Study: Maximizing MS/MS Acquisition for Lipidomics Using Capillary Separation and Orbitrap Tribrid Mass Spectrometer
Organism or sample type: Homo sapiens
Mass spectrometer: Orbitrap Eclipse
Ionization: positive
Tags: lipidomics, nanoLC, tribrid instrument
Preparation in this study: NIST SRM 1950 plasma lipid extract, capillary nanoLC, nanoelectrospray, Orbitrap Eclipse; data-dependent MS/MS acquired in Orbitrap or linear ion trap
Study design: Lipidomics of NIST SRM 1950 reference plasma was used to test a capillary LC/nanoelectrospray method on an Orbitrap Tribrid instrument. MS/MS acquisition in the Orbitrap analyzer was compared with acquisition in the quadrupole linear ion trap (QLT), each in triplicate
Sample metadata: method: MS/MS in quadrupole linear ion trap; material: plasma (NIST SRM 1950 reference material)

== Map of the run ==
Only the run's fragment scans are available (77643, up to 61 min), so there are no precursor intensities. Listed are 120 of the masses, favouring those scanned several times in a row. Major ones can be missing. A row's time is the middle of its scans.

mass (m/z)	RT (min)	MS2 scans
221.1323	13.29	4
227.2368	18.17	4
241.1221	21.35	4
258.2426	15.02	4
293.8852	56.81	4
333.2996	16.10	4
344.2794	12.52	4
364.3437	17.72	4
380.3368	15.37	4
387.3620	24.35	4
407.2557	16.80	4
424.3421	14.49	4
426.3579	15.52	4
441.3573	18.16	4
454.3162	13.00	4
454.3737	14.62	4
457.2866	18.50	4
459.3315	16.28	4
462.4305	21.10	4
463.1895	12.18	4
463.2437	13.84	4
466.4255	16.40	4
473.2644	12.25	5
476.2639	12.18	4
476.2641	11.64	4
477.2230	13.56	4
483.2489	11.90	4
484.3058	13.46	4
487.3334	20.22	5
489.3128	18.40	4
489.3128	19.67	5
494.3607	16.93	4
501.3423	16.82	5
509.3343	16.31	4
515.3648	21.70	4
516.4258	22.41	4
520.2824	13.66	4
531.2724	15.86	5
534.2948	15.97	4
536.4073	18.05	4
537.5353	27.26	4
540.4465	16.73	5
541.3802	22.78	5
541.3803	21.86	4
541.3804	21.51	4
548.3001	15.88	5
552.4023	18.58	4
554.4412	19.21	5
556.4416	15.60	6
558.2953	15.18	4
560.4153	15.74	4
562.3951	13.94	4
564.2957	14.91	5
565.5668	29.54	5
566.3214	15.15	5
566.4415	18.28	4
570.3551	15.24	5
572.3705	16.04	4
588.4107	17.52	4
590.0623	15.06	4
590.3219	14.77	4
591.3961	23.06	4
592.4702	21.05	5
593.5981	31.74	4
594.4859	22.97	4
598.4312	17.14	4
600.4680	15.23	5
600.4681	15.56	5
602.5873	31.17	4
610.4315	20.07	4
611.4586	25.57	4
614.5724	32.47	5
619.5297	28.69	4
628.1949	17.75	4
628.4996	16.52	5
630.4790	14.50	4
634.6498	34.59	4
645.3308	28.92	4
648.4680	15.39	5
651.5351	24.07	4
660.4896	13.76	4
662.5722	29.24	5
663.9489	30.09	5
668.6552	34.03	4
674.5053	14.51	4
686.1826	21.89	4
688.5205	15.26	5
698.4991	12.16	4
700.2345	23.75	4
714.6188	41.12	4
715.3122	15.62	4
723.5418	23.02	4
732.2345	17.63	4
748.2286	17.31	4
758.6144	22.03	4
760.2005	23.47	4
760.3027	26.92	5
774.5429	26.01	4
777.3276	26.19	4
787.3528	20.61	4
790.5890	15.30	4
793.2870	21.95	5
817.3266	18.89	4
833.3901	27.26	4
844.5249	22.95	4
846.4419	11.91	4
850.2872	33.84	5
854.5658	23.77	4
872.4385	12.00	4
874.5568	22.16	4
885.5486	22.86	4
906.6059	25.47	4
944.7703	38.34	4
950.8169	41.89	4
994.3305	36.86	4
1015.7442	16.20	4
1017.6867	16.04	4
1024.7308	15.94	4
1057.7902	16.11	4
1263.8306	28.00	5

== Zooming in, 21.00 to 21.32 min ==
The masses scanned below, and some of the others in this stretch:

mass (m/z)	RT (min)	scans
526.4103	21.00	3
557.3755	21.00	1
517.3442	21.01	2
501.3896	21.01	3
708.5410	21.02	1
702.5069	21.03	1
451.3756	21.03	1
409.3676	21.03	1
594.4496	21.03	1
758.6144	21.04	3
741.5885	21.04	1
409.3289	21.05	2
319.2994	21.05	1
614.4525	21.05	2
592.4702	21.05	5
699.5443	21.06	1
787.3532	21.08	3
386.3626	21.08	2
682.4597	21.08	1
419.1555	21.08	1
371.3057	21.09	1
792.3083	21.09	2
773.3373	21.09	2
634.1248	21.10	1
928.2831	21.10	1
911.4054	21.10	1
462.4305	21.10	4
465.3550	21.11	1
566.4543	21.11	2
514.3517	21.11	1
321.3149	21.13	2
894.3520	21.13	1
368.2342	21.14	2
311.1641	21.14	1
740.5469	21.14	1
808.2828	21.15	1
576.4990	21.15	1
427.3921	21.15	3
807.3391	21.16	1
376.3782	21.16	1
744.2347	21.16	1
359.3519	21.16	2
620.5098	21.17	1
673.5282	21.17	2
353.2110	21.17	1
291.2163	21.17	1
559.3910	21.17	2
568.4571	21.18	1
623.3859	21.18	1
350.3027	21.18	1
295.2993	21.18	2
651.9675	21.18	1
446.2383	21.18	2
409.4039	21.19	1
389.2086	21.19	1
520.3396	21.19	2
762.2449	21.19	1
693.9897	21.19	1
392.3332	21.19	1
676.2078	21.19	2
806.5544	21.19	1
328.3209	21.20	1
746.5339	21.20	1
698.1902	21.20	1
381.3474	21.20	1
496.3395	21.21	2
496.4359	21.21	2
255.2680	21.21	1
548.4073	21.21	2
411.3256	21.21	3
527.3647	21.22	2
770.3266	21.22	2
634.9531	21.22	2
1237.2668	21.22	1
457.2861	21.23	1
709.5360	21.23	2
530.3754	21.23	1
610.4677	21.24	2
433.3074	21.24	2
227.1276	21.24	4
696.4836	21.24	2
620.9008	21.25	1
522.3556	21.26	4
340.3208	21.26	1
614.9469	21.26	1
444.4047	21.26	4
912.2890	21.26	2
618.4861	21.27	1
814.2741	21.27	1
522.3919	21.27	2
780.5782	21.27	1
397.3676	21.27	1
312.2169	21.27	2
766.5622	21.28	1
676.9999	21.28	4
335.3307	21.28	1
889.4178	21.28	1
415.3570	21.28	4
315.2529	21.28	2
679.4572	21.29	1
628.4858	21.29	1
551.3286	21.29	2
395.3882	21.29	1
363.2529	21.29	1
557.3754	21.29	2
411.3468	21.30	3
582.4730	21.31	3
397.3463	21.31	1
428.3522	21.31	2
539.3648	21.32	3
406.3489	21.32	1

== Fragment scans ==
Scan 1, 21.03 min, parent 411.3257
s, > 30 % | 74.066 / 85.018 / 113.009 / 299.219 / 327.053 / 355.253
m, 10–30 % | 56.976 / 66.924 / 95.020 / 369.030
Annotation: Ion formula probably C28H43O2+. This scan alone may not settle the call. Much of the strong signal is not assigned to this ion.

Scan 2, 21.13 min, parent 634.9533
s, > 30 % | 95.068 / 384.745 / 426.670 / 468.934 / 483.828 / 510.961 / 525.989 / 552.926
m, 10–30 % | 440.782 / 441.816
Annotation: Reads as inorganic or metal-containing ion. Estimated probability 0.65.

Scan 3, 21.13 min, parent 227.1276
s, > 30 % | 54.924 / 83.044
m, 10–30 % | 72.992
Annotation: Composition C12H19O4+; not identified further. This scan alone may not settle the call. Much of the strong signal is not assigned to this ion.

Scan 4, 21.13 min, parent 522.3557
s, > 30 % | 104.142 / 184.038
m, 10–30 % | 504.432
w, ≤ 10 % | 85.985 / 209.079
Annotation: Composition C26H53NO7P+; not identified further. This scan alone may not settle the call.

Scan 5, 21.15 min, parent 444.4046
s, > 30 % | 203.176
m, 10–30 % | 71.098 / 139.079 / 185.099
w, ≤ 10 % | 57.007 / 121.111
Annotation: Composition C26H54NO4+; not identified further. This scan alone may not settle the call. Much of the strong signal is not assigned to this ion.

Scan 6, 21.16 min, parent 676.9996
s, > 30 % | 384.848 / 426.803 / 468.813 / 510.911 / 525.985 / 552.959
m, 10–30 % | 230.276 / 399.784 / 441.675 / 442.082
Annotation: Reads as inorganic or metal-containing ion. Estimated probability 0.65.

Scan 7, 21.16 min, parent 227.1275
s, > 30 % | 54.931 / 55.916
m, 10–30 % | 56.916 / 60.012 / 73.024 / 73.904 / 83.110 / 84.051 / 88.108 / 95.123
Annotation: Composition C12H19O4+; not identified further. This scan alone may not settle the call. Much of the strong signal is not assigned to this ion.

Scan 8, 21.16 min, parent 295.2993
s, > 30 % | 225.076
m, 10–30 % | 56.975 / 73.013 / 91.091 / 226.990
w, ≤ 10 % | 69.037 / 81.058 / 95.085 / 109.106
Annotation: Ion formula probably C20H39O+. This scan alone may not settle the call. Much of the strong signal is not assigned to this ion.

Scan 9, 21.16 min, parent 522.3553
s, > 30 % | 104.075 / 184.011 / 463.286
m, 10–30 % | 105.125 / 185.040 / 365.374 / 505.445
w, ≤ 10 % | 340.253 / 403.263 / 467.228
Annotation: Ion formula probably C26H53NO7P+. This scan alone may not settle the call.

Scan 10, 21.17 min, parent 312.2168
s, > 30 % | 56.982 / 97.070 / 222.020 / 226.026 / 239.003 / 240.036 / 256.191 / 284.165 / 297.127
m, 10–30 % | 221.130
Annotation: Ion formula probably C17H30NO4+.

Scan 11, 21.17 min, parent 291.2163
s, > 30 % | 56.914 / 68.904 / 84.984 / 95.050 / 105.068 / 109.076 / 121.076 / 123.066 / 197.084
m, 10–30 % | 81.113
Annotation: Not annotated.

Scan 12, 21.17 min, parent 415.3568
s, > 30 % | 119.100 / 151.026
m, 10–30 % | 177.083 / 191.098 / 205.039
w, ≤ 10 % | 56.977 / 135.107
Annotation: Composition C28H47O2+; not identified further. This scan alone may not settle the call. Much of the strong signal is not assigned to this ion.

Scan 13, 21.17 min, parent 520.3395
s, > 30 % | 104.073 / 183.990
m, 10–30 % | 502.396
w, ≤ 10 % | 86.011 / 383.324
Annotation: Composition C26H51NO7P+; not identified further. This scan alone may not settle the call. Much of the strong signal is not assigned to this ion.

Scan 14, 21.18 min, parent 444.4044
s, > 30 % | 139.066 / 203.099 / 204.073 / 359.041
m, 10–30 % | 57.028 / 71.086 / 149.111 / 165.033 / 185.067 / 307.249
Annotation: Composition C26H54NO4+; not identified further. This scan alone may not settle the call. Much of the strong signal is not assigned to this ion.

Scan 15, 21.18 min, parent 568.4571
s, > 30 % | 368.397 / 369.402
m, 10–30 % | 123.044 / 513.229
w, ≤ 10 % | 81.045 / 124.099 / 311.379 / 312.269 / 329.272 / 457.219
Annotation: Ion formula probably C33H62NO6+. This scan alone may not settle the call.

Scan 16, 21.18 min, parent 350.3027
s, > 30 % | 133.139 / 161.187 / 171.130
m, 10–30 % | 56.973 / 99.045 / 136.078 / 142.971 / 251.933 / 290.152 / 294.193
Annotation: Ion formula probably C20H41NNaO2+. This ion alone may not settle the call.

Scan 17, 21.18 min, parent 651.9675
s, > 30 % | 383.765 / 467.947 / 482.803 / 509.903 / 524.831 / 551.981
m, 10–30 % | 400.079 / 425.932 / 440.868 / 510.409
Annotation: Reads as inorganic or metal-containing ion. Estimated probability 0.65.

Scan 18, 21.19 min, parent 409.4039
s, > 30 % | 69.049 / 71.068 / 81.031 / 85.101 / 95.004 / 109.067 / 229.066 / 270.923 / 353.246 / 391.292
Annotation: Not annotated.

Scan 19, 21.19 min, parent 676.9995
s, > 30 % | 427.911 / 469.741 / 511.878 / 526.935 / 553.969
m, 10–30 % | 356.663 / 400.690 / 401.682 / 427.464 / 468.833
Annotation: Reads as inorganic or metal-containing ion. Estimated probability 0.65.

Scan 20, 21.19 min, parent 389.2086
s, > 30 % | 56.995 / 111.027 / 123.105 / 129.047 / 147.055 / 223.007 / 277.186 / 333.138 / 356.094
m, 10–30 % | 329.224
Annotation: Ion formula probably C24H30NaO3+. This ion alone may not settle the call. Much of the strong signal is not assigned to this ion.

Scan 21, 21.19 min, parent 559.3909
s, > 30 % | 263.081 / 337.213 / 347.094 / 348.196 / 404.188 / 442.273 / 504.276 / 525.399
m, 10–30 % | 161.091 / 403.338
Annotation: Not annotated.

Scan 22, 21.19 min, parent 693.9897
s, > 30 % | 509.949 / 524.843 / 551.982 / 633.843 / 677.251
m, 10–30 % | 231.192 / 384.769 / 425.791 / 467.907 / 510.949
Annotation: Reads as inorganic or metal-containing ion. Estimated probability 0.65.

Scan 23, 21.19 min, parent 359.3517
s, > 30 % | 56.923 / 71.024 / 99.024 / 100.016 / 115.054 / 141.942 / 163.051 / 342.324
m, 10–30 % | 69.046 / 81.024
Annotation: Neutral losses: NH3 to 342.324.

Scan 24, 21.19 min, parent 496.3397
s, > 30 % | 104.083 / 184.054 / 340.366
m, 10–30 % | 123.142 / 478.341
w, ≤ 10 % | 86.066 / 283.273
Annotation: Composition C24H51NO7P+; not identified further. This scan alone may not settle the call. Much of the strong signal is not assigned to this ion.

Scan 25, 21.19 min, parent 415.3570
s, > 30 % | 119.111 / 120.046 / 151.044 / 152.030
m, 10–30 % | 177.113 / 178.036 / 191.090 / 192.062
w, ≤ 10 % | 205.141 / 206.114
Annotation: Composition C28H47O2+; not identified further. This scan alone may not settle the call. Much of the strong signal is not assigned to this ion.

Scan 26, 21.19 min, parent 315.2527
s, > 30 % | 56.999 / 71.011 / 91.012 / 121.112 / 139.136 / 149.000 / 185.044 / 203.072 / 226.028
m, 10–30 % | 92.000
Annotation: Ion formula probably C18H35O4+. This scan alone may not settle the call. Much of the strong signal is not assigned to this ion.

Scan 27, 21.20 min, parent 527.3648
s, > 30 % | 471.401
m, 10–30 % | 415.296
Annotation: Ion formula probably C33H52O3P+. This scan alone may not settle the call. Much of the strong signal is not assigned to this ion.

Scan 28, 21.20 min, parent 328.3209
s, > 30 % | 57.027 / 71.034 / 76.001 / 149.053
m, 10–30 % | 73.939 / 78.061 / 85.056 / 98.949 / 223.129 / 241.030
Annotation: Ion formula probably C20H42NO2+. Much of the strong signal is not assigned to this ion.

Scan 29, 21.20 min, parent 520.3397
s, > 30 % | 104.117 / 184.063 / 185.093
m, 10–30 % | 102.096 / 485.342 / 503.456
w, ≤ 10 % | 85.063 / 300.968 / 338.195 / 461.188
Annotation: Composition C26H51NO7P+; not identified further. This scan alone may not settle the call.

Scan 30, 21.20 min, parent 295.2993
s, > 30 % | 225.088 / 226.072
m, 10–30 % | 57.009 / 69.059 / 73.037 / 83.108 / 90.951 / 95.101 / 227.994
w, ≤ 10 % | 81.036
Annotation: Ion formula probably C20H39O+. This scan alone may not settle the call. Much of the strong signal is not assigned to this ion.

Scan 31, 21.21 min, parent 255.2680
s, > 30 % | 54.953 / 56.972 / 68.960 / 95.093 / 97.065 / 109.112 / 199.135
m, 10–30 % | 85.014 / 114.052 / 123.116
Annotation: Unknown.

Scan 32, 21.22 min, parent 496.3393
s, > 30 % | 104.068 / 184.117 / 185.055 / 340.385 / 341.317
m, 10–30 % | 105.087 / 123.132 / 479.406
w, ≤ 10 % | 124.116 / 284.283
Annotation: Composition C24H51NO7P+; not identified further. This scan alone may not settle the call. Much of the strong signal is not assigned to this ion.

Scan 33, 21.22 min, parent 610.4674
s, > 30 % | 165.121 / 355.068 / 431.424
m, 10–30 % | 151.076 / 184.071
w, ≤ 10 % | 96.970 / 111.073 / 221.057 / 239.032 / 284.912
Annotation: Ion formula probably C35H64NO7+. This scan alone may not settle the call. Much of the strong signal is not assigned to this ion.

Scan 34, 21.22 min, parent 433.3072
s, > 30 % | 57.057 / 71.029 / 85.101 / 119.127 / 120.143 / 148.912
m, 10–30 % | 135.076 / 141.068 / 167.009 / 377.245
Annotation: Ion formula probably C28H42NaO2+. This ion alone may not settle the call.

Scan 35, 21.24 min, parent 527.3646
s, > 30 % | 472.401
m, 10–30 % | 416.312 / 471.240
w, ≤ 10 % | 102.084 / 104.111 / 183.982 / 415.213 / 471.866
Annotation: Ion formula probably C33H52O3P+. This scan alone may not settle the call. Much of the strong signal is not assigned to this ion.

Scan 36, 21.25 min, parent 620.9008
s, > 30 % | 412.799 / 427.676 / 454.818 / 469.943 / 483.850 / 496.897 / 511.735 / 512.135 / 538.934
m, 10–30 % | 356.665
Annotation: Reads as inorganic or metal-containing ion. Estimated probability 0.65.

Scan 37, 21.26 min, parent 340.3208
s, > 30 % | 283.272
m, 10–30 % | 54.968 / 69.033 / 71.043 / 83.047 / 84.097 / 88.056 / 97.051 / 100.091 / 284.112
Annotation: Not annotated.

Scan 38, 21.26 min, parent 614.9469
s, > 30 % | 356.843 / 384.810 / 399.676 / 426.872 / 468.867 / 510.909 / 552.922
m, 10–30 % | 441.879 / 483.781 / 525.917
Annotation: Reads as inorganic or metal-containing ion. Estimated probability 0.65.

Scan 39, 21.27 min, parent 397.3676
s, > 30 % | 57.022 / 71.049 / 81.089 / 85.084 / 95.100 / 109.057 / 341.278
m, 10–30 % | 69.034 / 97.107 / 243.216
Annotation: Ion formula probably C25H49O3+. Much of the strong signal is not assigned to this ion.

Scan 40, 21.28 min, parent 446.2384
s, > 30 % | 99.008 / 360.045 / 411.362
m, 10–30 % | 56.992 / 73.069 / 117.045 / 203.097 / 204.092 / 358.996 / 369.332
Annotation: Ion formula probably C21H36NO9+. Much of the strong signal is not assigned to this ion.

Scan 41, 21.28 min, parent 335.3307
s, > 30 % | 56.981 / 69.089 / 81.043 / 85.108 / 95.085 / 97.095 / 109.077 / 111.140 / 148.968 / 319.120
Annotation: No annotation.

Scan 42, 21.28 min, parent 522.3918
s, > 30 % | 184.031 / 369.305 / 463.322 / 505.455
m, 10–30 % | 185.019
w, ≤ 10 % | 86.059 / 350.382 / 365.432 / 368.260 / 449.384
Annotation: Ion formula probably C27H57NO6P+.

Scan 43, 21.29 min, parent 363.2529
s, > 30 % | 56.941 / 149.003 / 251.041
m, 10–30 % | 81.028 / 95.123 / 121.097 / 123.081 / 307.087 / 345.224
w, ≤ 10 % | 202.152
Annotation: Ion formula probably C22H35O4+. Much of the strong signal is not assigned to this ion.

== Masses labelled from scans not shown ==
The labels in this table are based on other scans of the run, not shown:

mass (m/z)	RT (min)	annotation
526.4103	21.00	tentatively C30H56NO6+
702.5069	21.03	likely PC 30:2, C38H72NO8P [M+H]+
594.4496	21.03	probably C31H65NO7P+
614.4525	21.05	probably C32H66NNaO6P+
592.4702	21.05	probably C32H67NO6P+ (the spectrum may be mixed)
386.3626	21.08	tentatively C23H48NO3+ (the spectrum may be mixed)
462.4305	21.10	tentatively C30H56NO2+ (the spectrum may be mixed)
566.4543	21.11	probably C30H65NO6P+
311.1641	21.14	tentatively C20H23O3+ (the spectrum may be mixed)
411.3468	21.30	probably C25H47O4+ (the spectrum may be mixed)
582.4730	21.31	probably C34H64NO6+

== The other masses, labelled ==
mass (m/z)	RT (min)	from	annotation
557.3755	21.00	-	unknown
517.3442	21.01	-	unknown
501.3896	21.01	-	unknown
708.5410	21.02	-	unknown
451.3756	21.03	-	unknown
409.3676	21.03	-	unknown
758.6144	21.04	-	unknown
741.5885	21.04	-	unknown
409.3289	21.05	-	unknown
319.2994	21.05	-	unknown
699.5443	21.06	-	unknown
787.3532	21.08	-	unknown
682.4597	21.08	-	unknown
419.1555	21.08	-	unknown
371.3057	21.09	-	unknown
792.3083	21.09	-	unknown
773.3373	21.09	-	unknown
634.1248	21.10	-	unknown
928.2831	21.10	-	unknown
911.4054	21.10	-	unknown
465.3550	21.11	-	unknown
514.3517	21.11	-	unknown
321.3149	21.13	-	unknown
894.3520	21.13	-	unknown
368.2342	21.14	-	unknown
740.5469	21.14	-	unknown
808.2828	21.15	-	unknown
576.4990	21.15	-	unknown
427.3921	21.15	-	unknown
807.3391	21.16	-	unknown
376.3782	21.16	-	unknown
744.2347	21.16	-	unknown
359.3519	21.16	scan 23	unknown
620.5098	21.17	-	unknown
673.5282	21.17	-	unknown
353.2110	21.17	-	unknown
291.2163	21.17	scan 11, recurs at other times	unknown (perhaps background, or a peak's tail)
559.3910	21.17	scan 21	unknown
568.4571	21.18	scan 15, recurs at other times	tentatively C33H62NO6+ (perhaps background, or a peak's tail)
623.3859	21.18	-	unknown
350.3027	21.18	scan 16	tentatively C20H41NNaO2+
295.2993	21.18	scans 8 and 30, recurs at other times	tentatively C20H39O+ (the spectrum may be mixed) (perhaps background, or a peak's tail)
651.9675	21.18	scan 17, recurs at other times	probably an inorganic or metal-containing ion (perhaps background, or a peak's tail)
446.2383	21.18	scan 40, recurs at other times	tentatively C21H36NO9+ (the spectrum may be mixed) (perhaps background, or a peak's tail)
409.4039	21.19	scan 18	unknown
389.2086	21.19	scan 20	tentatively C24H30NaO3+ (the spectrum may be mixed)
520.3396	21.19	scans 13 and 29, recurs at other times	probably C26H51NO7P+ (the spectrum may be mixed) (perhaps background, or a peak's tail)
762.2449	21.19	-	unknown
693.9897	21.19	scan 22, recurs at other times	probably an inorganic or metal-containing ion (perhaps background, or a peak's tail)
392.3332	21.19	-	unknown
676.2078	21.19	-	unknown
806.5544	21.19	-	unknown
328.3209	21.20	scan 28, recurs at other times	tentatively C20H42NO2+ (the spectrum may be mixed) (perhaps background, or a peak's tail)
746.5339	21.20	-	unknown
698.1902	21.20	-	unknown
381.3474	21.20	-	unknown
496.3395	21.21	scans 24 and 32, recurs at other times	probably C24H51NO7P+ (the spectrum may be mixed) (perhaps background, or a peak's tail)
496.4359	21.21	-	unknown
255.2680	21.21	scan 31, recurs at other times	unknown (perhaps background, or a peak's tail)
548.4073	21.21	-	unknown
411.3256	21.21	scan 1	tentatively C28H43O2+ (the spectrum may be mixed)
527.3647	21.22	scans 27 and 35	tentatively C33H52O3P+ (the spectrum may be mixed)
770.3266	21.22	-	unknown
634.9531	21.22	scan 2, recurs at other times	probably an inorganic or metal-containing ion (perhaps background, or a peak's tail)
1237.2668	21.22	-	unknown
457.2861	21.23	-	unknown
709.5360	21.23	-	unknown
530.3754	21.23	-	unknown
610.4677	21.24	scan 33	tentatively C35H64NO7+ (the spectrum may be mixed)
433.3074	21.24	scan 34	tentatively C28H42NaO2+
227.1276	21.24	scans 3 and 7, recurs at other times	probably C12H19O4+ (the spectrum may be mixed) (perhaps background, or a peak's tail)
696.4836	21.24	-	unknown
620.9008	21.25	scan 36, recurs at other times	probably an inorganic or metal-containing ion (perhaps background, or a peak's tail)
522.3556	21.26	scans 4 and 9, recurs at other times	probably C26H53NO7P+ (perhaps background, or a peak's tail)
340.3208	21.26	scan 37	unknown
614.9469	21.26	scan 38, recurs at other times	probably an inorganic or metal-containing ion (perhaps background, or a peak's tail)
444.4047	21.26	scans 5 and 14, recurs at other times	probably C26H54NO4+ (the spectrum may be mixed) (perhaps background, or a peak's tail)
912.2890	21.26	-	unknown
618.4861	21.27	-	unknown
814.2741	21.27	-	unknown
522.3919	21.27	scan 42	tentatively C27H57NO6P+
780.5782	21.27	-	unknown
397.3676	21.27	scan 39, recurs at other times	tentatively C25H49O3+ (the spectrum may be mixed) (perhaps background, or a peak's tail)
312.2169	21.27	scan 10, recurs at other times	tentatively C17H30NO4+ (perhaps background, or a peak's tail)
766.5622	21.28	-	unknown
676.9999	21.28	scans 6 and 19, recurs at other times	probably an inorganic or metal-containing ion (perhaps background, or a peak's tail)
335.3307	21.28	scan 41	unknown
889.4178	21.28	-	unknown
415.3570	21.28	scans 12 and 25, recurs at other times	probably C28H47O2+ (the spectrum may be mixed) (perhaps background, or a peak's tail)
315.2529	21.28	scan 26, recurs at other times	tentatively C18H35O4+ (the spectrum may be mixed) (perhaps background, or a peak's tail)
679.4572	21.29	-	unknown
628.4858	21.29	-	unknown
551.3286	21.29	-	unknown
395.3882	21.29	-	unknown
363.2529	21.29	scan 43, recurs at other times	tentatively C22H35O4+ (the spectrum may be mixed) (perhaps background, or a peak's tail)
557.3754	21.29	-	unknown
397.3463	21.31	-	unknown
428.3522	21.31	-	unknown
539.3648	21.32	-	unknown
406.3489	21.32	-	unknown